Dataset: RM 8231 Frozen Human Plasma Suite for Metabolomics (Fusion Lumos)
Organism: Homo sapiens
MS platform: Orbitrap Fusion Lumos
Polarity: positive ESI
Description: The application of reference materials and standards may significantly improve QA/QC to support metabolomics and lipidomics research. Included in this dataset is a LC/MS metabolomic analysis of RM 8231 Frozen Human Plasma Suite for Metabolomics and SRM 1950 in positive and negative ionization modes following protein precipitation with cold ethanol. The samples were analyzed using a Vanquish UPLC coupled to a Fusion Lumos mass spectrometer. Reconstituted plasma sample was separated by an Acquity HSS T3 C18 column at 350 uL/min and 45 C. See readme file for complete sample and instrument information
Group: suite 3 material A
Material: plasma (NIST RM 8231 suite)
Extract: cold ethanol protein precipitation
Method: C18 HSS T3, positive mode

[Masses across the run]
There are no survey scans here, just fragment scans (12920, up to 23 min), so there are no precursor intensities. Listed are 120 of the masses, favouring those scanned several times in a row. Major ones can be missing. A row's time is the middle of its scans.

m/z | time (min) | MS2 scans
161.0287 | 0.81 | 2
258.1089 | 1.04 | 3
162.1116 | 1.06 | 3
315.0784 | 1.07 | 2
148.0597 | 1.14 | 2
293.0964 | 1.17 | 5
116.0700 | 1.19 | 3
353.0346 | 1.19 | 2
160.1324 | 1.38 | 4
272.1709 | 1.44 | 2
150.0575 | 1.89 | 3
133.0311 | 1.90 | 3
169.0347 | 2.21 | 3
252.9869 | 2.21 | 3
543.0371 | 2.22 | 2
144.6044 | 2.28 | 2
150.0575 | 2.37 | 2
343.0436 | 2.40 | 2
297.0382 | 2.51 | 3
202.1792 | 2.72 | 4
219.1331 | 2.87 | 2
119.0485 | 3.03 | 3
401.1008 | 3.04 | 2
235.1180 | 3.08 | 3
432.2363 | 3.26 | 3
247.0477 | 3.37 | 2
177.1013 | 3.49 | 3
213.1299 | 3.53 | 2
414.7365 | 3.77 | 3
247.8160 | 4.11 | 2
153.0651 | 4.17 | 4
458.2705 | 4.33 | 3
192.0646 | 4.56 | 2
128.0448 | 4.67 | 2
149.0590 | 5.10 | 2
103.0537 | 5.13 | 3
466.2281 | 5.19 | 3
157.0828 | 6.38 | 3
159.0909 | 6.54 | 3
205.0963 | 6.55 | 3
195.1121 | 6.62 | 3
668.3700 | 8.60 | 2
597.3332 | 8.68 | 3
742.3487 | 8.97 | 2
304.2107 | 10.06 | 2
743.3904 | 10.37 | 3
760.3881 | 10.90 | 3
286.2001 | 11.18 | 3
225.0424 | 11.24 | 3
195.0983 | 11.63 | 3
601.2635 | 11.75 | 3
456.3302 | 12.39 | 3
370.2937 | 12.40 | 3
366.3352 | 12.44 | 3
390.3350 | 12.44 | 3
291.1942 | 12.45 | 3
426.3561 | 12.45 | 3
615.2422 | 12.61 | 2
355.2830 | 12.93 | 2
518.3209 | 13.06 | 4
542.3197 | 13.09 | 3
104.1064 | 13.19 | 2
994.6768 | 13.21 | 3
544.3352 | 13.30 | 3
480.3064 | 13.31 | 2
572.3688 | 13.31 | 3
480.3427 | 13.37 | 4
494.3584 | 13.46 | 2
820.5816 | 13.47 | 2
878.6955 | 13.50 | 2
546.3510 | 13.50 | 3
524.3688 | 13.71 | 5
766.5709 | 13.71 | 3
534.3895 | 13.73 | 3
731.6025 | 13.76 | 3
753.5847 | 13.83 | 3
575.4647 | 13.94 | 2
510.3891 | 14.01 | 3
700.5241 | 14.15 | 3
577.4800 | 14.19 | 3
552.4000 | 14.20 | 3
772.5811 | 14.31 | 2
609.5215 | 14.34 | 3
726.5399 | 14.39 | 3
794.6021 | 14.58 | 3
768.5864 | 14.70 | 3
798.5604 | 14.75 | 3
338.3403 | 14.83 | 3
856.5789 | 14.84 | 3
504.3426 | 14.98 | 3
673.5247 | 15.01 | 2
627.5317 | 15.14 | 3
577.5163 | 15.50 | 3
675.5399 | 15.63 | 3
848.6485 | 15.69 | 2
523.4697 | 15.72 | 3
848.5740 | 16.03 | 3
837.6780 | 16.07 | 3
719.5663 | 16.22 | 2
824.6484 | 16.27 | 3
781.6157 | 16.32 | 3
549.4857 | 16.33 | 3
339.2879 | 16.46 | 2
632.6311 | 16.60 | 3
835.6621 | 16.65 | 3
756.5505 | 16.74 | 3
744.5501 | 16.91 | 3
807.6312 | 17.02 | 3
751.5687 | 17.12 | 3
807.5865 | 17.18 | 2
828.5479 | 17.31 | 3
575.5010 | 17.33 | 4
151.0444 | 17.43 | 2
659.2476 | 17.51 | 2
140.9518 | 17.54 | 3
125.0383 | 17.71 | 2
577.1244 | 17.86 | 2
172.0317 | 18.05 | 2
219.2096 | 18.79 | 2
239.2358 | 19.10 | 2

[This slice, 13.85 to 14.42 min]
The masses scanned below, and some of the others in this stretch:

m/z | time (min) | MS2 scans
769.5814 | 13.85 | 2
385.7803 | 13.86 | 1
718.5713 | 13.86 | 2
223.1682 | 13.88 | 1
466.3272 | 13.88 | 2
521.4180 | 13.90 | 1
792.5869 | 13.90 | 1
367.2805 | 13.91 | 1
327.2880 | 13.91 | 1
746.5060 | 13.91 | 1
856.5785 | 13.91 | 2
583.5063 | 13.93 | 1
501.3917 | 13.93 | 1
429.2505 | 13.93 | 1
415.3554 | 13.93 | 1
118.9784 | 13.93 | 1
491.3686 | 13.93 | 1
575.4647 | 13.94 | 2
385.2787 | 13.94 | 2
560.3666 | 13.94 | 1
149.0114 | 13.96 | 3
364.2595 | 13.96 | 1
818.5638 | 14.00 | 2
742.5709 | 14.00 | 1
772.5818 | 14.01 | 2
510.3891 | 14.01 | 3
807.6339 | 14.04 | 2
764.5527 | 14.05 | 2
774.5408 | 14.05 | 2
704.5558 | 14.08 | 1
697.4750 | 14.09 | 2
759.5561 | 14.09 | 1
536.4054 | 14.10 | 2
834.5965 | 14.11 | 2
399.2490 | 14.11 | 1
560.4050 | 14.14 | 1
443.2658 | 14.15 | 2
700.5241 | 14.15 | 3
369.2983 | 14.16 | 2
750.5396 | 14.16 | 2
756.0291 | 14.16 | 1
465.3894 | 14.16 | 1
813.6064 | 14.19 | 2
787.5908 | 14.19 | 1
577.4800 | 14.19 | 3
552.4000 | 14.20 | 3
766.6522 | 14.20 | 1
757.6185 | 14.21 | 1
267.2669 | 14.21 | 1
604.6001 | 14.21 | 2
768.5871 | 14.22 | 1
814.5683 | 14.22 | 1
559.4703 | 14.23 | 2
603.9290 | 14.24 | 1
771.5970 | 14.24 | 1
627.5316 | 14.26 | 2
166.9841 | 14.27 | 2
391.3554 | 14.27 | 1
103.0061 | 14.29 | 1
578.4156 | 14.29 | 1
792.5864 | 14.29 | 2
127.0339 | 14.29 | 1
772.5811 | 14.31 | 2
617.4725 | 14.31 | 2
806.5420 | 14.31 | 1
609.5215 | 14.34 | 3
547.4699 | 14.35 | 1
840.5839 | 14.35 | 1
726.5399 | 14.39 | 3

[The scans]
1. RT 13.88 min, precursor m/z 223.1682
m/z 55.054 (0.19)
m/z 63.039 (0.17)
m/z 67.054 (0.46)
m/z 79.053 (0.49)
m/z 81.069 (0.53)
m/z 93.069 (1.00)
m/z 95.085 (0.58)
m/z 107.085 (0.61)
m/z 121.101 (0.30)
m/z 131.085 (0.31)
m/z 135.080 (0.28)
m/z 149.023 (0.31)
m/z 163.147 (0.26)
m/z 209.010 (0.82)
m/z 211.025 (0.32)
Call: Composition C14H23O2+; not identified further.
Peak assignments: 55.054: C4H7+; 67.054: C5H7+; 79.053: C6H7+; 81.069: C6H9+; 93.069: C7H9+; 95.085: C7H11+; 107.085: C8H11+; 121.101: C9H13+; 135.080: C9H11O+ loss of C5H12O; 163.147: C12H19+ loss of C2H4O2

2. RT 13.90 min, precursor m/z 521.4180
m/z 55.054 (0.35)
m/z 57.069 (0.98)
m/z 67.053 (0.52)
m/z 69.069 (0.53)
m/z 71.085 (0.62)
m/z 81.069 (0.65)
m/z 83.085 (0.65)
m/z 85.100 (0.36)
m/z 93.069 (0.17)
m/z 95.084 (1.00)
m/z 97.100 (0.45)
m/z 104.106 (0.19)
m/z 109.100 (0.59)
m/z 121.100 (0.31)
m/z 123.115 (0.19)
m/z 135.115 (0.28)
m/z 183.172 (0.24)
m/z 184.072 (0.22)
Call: Ion formula probably C32H57O5+.
Peak assignments: 55.054: C4H7+; 57.069: C4H9+; 67.053: C5H7+; 69.069: C5H9+; 71.085: C5H11+; 81.069: C6H9+; 83.085: C6H11+; 85.100: C6H13+; 93.069: C7H9+; 95.084: C7H11+; 97.100: C7H13+; 109.100: C8H13+; 121.100: C9H13+; 123.115: C9H15+; 135.115: C10H15+; 183.172: C12H23O+

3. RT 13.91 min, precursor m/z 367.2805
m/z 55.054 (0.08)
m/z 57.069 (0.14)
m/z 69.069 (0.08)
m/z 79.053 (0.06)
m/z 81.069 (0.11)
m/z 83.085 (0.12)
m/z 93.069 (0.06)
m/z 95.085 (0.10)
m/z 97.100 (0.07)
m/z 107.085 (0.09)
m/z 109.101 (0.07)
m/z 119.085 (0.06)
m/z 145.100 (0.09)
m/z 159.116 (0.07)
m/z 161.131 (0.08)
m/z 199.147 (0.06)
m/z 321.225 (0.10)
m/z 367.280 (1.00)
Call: Ion formula probably C20H40NaO4+. Another ion of the same compound would help confirm this.
Peak assignments: 55.054: C4H7+; 57.069: C4H9+; 69.069: C5H9+; 79.053: C6H7+; 81.069: C6H9+; 83.085: C6H11+; 93.069: C7H9+; 95.085: C7H11+; 97.100: C7H13+; 107.085: C8H11+; 109.101: C8H13+; 119.085: C9H11+; 145.100: C11H13+; 159.116: C12H15+; 161.131: C12H17+; 367.280: precursor

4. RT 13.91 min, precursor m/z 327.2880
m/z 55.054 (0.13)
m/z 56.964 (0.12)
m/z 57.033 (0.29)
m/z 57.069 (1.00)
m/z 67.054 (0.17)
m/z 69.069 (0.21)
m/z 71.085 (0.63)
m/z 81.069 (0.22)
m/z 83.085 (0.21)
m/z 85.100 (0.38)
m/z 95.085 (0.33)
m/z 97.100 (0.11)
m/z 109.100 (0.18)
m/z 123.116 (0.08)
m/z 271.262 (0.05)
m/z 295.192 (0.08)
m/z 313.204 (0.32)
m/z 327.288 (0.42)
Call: A weak lead: MG 17:0, C20H40O4, [M+H-H2O]+.
Peak assignments: 55.054: C4H7+; 57.033: C3H5O+; 57.069: C4H9+; 67.054: C5H7+; 69.069: C5H9+; 71.085: C5H11+; 81.069: C6H9+; 83.085: C6H11+; 85.100: C6H13+; 95.085: C7H11+; 97.100: C7H13+; 109.100: C8H13+; 123.116: C9H15+; 271.262: C17H35O2+ loss of C3H4O; 327.288: precursor

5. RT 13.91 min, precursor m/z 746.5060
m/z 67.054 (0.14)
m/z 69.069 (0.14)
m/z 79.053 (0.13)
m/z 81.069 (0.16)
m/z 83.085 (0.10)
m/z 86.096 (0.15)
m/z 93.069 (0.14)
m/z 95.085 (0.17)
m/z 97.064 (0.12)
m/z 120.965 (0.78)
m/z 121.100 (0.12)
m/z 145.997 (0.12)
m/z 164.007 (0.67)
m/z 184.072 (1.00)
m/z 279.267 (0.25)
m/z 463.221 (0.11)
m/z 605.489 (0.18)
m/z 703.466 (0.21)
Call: Ion formula probably C41H74NNaO7P+. Likely class: Glycerophospholipids.
Peak assignments: 67.054: C5H7+; 69.069: C5H9+; 79.053: C6H7+; 81.069: C6H9+; 83.085: C6H11+; 86.096: C5H12N+; 93.069: C7H9+; 95.085: C7H11+; 97.064: C6H9O+; 121.100: C9H13+; 145.997: C2H6NNaO3P+; 164.007: C2H8NNaO4P+; 605.489: C37H68NO3P+•

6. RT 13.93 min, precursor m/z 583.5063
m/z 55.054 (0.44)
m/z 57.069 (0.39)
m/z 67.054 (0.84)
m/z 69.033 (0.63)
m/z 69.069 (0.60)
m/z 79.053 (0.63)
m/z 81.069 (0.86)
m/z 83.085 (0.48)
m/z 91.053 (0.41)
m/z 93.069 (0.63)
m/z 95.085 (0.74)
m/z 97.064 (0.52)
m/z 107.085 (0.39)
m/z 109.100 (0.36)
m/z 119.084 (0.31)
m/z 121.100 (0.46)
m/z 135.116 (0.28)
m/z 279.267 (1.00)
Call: Ion formula probably C39H67O3+. Another ion of the same compound would help confirm this.
Peak assignments: 55.054: C4H7+; 57.069: C4H9+; 67.054: C5H7+; 69.033: C4H5O+; 69.069: C5H9+; 79.053: C6H7+; 81.069: C6H9+; 83.085: C6H11+; 91.053: C7H7+; 93.069: C7H9+; 95.085: C7H11+; 97.064: C6H9O+; 107.085: C8H11+; 109.100: C8H13+; 119.084: C9H11+; 121.100: C9H13+; 135.116: C10H15+; 279.267: C19H35O+

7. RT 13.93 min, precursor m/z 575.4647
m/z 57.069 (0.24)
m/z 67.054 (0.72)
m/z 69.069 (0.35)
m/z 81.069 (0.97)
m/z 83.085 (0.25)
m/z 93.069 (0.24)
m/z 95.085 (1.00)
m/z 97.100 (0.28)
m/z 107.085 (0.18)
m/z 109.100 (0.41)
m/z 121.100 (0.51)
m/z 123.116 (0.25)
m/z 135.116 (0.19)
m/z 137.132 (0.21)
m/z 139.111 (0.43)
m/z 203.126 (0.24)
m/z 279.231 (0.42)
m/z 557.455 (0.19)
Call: Ion formula probably C36H63O5+.
Peak assignments: 57.069: C4H9+; 67.054: C5H7+; 69.069: C5H9+; 81.069: C6H9+; 83.085: C6H11+; 93.069: C7H9+; 95.085: C7H11+; 97.100: C7H13+; 107.085: C8H11+; 109.100: C8H13+; 121.100: C9H13+; 123.116: C9H15+; 135.116: C10H15+; 137.132: C10H17+; 139.111: C9H15O+; 203.126: C10H19O4+

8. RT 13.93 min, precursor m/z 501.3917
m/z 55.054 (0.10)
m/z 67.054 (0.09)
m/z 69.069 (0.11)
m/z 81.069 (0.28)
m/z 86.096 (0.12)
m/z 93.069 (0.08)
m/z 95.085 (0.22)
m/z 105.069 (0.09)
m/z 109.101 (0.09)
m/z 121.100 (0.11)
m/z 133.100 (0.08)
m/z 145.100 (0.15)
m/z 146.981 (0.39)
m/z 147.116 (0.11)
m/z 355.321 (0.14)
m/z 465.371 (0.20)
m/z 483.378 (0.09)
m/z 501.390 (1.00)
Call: Mass differences fit H2O to 483.378. Fragments with one fitting formula: 147.116 C11H15+, 145.100 C11H13+, 133.100 C10H13+, 121.100 C9H13+, 109.101 C8H13+, 105.069 C8H9+, 95.085 C7H11+, 93.069 C7H9+, 86.096 C5H12N+, 81.069 C6H9+, 69.069 C5H9+, 67.054 C5H7+, 55.054 C4H7+. Commonly read as 86.096 (leucine or isoleucine immonium), though other structures fit.

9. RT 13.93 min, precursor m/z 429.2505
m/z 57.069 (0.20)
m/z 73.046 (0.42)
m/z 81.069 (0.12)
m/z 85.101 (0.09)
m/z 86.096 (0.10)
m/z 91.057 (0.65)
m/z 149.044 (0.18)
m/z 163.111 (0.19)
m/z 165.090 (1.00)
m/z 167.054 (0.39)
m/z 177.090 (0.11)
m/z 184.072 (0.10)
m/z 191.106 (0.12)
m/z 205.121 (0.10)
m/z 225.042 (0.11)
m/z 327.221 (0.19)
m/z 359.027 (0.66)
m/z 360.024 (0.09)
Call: Likely metal adduct ion.

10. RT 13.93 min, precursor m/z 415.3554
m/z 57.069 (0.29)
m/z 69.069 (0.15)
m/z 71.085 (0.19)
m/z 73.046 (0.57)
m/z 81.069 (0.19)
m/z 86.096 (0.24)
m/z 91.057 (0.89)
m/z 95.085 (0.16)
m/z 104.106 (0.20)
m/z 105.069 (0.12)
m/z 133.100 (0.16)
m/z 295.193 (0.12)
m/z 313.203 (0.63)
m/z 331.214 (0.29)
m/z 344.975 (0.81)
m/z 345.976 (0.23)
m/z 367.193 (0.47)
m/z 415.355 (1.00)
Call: Fragments with one fitting formula: 133.100 C10H13+, 105.069 C8H9+, 104.106 C5H14NO+, 95.085 C7H11+, 86.096 C5H12N+, 81.069 C6H9+, 71.085 C5H11+, 69.069 C5H9+, 57.069 C4H9+. Commonly read as 104.106 (choline), though other structures fit.

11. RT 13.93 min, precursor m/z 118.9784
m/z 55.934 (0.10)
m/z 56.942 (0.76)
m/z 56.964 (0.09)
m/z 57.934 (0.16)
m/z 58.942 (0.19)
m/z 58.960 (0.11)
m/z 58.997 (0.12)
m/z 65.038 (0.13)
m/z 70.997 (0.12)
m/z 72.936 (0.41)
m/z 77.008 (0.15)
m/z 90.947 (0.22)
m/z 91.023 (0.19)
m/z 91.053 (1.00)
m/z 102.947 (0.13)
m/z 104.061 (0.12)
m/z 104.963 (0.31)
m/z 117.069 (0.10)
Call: Reads as iron adduct ion (FeC2H7O2+).

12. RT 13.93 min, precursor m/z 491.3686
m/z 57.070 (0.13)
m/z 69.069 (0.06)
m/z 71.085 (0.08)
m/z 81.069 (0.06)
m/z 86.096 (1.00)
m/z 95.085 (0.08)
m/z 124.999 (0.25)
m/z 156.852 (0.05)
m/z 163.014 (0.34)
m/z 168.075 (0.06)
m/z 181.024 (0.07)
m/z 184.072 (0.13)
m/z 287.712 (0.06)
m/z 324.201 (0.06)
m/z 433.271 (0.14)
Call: Fragments with one fitting formula: 168.075 C7H10N3O2+, 95.085 C7H11+, 86.096 C5H12N+, 81.069 C6H9+, 71.085 C5H11+, 69.069 C5H9+, 57.070 C4H9+.

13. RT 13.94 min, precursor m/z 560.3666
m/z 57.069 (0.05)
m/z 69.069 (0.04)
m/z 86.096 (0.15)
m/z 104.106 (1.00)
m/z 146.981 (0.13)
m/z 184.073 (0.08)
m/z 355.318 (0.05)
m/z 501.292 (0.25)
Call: A weak lead: LPC 19:0, C27H56NO7P, [M+Na]+.
Peak assignments: 57.069: C4H9+; 86.096: C5H12N+; 104.106: C5H14NO+; 146.981: C2H5NaO4P+; 355.318: C22H43O3+; 501.292: C24H47NaO7P+ loss of C3H9N

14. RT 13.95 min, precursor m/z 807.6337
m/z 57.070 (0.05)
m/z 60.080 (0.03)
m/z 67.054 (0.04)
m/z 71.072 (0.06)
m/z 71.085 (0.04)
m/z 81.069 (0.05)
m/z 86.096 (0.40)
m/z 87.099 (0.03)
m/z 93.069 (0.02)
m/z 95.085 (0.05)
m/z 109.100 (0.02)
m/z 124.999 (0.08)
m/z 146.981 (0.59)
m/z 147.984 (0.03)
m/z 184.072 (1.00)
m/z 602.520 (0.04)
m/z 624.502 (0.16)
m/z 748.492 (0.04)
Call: Fragments with one fitting formula: 86.096 C5H12N+, 81.069 C6H9+, 57.070 C4H9+.

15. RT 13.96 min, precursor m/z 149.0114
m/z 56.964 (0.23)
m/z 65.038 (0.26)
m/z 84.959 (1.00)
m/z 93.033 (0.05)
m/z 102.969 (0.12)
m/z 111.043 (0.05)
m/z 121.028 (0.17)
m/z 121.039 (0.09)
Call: Reads as calcium adduct ion (CaC3H9O4+). This scan alone may not settle the call.

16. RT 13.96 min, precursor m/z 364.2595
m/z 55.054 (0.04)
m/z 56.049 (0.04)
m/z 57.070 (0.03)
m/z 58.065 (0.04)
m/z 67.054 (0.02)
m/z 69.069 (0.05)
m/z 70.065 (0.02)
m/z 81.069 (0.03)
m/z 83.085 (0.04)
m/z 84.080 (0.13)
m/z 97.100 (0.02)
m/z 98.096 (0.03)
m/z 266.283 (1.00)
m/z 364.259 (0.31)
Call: Composition C18H39NO4P+; not identified further. Likely class: Organic phosphoric acids and derivatives.
Peak assignments: 55.054: C4H7+; 69.069: C5H9+; 84.080: C5H10N+; 266.283: C18H36N+ loss of H3PO4; 364.259: precursor

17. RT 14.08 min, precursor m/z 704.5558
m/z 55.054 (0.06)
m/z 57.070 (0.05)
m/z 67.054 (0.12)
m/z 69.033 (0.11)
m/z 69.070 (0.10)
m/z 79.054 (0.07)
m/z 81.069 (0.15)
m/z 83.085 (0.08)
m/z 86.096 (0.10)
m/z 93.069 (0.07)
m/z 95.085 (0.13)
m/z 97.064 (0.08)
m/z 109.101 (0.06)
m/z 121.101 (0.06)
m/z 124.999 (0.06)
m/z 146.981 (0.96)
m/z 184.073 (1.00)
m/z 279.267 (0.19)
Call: Probably PC O-31:1, C39H78NO7P, as [M+H]+.
Peak assignments: 55.054: C4H7+; 57.070: C4H9+; 67.054: C5H7+; 69.033: C4H5O+; 69.070: C5H9+; 79.054: C6H7+; 81.069: C6H9+; 83.085: C6H11+; 86.096: C5H12N+; 93.069: C7H9+; 95.085: C7H11+; 97.064: C6H9O+; 109.101: C8H13+; 121.101: C9H13+; 124.999: C2H6O4P+; 184.073: C5H15NO4P+; 279.267: C19H35O+

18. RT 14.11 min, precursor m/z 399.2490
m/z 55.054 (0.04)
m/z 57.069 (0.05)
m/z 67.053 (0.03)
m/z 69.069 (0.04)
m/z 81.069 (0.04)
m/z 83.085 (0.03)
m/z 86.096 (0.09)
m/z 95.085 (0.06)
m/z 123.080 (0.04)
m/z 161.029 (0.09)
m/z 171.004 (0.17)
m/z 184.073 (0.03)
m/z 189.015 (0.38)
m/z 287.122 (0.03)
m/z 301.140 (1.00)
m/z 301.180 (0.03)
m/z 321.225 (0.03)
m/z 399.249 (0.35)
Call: Likely formula C23H36O4 ([M+Na]+, ion C23H36NaO4+). Likely class: Benzene and substituted derivatives.
Candidates for C23H36O4 [M+Na]+, with the chance of each: 2-O-heptan-2-yl 1-O-octyl benzene-1,2-dicarboxylate, CCCCCCCCOC(=O)c1ccccc1C(=O)OC(C)CCCCC, p=6%; CCCCCCCCOC(=O)c1ccccc1C(=O)OC(C(C)C)C(C)C, p=6%; 2-O-heptan-4-yl 1-O-octyl benzene-1,2-dicarboxylate, CCCCCCCCOC(=O)c1ccccc1C(=O)OC(CCC)CCC, p=5%; 1-O-heptyl 2-O-octyl benzene-1,2-dicarboxylate, CCCCCCCCOC(=O)c1ccccc1C(=O)OCCCCCCC (in silico), p=4%; CCCCCCCCOC(=O)c1ccccc1C(=O)OC(C)CCC(C)C, p=3%; none of these, p=76%
Peak assignments: 57.069: C4H9+; 81.069: C6H9+; 95.085: C7H11+; 189.015: C8H6NaO4+; 301.140: C16H22NaO4+ loss of C7H14; 399.249: precursor

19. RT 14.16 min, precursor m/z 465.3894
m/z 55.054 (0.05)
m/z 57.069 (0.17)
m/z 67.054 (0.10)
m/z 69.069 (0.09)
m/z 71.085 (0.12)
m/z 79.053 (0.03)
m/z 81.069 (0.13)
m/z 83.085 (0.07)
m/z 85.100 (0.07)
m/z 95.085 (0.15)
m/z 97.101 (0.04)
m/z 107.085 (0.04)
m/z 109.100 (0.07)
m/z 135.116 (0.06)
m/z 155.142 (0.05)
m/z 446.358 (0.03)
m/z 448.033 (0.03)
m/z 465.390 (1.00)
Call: Likely formula C29H54O5 ([M+H-H2O]+, ion C29H53O4+). Likely class: Glycerolipids.
Peak assignments: 55.054: C4H7+; 57.069: C4H9+; 67.054: C5H7+; 69.069: C5H9+; 71.085: C5H11+; 79.053: C6H7+; 81.069: C6H9+; 83.085: C6H11+; 85.100: C6H13+; 95.085: C7H11+; 97.101: C7H13+; 107.085: C8H11+; 109.100: C8H13+; 135.116: C10H15+; 155.142: C10H19O+; 465.390: precursor

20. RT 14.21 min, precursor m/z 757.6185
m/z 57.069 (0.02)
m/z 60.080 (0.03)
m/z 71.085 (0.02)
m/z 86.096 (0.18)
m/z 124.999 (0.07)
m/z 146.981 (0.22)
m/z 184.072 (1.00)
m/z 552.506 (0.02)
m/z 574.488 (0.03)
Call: Lipid SM 38:2;O2 (C43H85N2O6P, [M+H]+); chains and positions are not fixed.
Peak assignments: 86.096: C5H12N+; 124.999: C2H6O4P+; 184.072: C5H15NO4P+

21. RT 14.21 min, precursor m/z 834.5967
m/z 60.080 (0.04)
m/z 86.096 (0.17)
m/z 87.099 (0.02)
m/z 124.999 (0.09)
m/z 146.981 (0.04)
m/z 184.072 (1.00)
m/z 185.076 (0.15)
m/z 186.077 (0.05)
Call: Lipid PC 40:6 (C48H84NO8P, [M+H]+); chains and positions are not fixed.
Peak assignments: 86.096: C5H12N+; 124.999: C2H6O4P+; 184.072: C5H15NO4P+

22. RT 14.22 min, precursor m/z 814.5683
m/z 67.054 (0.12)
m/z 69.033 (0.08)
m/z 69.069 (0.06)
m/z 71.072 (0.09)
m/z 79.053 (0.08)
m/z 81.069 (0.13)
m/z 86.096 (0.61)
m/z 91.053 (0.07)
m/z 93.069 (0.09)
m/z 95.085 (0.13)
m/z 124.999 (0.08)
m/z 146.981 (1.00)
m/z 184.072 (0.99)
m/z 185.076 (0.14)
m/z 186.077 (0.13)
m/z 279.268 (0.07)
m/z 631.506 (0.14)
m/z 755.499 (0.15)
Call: Composition C46H82NNaO7P+; not identified further. Likely class: Glycerophospholipids. Another ion of the same compound would help confirm this.
Peak assignments: 67.054: C5H7+; 69.033: C4H5O+; 69.069: C5H9+; 79.053: C6H7+; 81.069: C6H9+; 86.096: C5H12N+; 91.053: C7H7+; 93.069: C7H9+; 95.085: C7H11+; 146.981: C2H5NaO4P+

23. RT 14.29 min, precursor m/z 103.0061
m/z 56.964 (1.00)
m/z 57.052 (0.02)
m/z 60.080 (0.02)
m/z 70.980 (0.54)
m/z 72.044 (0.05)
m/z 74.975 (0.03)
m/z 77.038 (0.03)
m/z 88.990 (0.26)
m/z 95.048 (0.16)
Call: Reads as calcium adduct ion (CaC2H7O2+).

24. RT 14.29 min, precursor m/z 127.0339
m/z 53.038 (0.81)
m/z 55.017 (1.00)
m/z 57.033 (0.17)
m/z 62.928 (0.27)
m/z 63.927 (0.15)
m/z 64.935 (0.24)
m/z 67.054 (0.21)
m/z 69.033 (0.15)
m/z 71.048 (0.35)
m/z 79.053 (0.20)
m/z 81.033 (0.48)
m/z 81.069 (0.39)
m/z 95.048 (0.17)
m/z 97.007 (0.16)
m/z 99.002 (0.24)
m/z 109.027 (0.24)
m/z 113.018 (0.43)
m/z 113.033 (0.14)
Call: Mass differences fit C2H4 to 99.002. Fragments with one fitting formula: 71.048 C4H7O+, 53.038 C4H5+.

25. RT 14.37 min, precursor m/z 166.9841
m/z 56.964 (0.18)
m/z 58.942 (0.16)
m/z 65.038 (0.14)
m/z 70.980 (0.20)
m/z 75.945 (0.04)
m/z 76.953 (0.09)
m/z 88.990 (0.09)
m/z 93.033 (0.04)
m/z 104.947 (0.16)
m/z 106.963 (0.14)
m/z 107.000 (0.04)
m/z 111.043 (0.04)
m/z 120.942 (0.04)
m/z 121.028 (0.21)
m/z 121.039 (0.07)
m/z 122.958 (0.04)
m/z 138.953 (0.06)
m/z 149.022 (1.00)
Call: Likely inorganic or metal-containing ion. This scan alone may not settle the call.

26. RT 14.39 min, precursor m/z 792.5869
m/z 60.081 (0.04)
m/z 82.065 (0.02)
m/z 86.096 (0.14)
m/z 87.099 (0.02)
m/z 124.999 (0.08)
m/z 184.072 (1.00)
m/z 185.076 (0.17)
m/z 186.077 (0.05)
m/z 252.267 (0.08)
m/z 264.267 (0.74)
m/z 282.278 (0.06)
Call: Level 3: PC O-38:6 | C46H82NO7P | [M+H]+.
Peak assignments: 86.096: C5H12N+; 124.999: C2H6O4P+; 184.072: C5H15NO4P+; 252.267: C17H34N+; 264.267: C18H34N+; 282.278: C18H36NO+

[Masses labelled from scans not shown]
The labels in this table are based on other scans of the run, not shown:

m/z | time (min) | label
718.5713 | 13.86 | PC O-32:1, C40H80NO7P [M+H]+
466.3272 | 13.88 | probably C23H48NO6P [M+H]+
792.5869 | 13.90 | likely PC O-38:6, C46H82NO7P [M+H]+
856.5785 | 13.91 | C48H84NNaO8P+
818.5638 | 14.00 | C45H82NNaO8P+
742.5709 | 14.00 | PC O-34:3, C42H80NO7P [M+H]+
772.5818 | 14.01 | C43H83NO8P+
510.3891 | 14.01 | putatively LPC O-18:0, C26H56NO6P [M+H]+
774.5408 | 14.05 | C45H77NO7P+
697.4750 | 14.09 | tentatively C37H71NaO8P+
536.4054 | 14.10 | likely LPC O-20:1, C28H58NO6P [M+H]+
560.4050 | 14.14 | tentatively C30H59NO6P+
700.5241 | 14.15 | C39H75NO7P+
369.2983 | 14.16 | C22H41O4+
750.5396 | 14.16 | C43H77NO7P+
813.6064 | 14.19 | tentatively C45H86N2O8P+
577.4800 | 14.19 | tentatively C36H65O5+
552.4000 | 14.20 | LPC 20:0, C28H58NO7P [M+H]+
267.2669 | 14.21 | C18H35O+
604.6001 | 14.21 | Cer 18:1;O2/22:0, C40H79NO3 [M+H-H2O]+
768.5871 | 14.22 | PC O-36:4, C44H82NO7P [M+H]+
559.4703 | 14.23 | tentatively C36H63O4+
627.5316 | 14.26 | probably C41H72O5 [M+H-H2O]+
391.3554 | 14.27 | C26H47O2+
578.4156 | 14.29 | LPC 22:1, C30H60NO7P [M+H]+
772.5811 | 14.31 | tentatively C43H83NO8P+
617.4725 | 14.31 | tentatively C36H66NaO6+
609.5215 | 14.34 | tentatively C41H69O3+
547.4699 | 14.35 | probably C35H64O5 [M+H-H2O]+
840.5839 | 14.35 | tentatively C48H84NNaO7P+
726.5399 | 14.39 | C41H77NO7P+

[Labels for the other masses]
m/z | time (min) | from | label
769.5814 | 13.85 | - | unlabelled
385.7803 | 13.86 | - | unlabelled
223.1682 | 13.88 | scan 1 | C14H23O2+
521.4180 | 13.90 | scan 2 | tentatively C32H57O5+
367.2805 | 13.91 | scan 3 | tentatively C20H40NaO4+
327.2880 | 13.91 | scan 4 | tentatively MG 17:0, C20H40O4 [M+H-H2O]+
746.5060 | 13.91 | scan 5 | tentatively C41H74NNaO7P+
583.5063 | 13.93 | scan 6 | tentatively C39H67O3+
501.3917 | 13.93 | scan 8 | unlabelled
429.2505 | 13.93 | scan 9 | probably a metal adduct ion
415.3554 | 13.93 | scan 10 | unlabelled
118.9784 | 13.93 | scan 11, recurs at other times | probably an iron adduct ion (perhaps background, or a peak's tail)
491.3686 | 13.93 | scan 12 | unlabelled
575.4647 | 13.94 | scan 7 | tentatively C36H63O5+
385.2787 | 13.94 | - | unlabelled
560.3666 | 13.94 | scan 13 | tentatively LPC 19:0, C27H56NO7P [M+Na]+
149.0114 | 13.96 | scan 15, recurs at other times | probably a calcium adduct ion (perhaps background, or a peak's tail)
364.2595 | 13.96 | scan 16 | C18H39NO4P+
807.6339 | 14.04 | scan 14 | unlabelled
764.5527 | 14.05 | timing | probably [M+Na]+ of the molecule that gives 742.5709 (PC O-34:3)
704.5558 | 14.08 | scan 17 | likely PC O-31:1, C39H78NO7P [M+H]+
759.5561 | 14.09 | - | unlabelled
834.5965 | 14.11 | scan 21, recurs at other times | PC 40:6, C48H84NO8P [M+H]+ (perhaps background, or a peak's tail)
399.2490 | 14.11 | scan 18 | probably C23H36O4 [M+Na]+
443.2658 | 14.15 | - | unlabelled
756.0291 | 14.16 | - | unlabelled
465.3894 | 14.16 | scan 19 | probably C29H54O5 [M+H-H2O]+
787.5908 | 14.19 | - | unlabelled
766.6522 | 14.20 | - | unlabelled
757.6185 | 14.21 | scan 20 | SM 38:2;O2, C43H85N2O6P [M+H]+
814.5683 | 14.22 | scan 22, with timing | probably [M+Na]+ of the molecule that gives 792.5864 (PC O-38:6)
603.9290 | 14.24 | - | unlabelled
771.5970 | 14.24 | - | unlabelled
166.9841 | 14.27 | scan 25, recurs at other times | probably an inorganic or metal-containing ion (perhaps background, or a peak's tail)
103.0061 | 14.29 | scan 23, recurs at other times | probably a calcium adduct ion (perhaps background, or a peak's tail)
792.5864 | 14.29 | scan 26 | PC O-38:6, C46H82NO7P [M+H]+
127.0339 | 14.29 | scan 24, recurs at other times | unlabelled (perhaps background, or a peak's tail)
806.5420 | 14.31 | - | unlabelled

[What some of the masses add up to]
- At 14.00 min, 2 masses probably come from one molecule, PC O-34:3 (C42H80NO7P): 742.5709 [M+H]+ and 764.5527 [M+Na]+.
- At 14.29 min, 2 masses probably come from one molecule, PC O-38:6 (C46H82NO7P): 792.5864 [M+H]+ and 814.5683 [M+Na]+.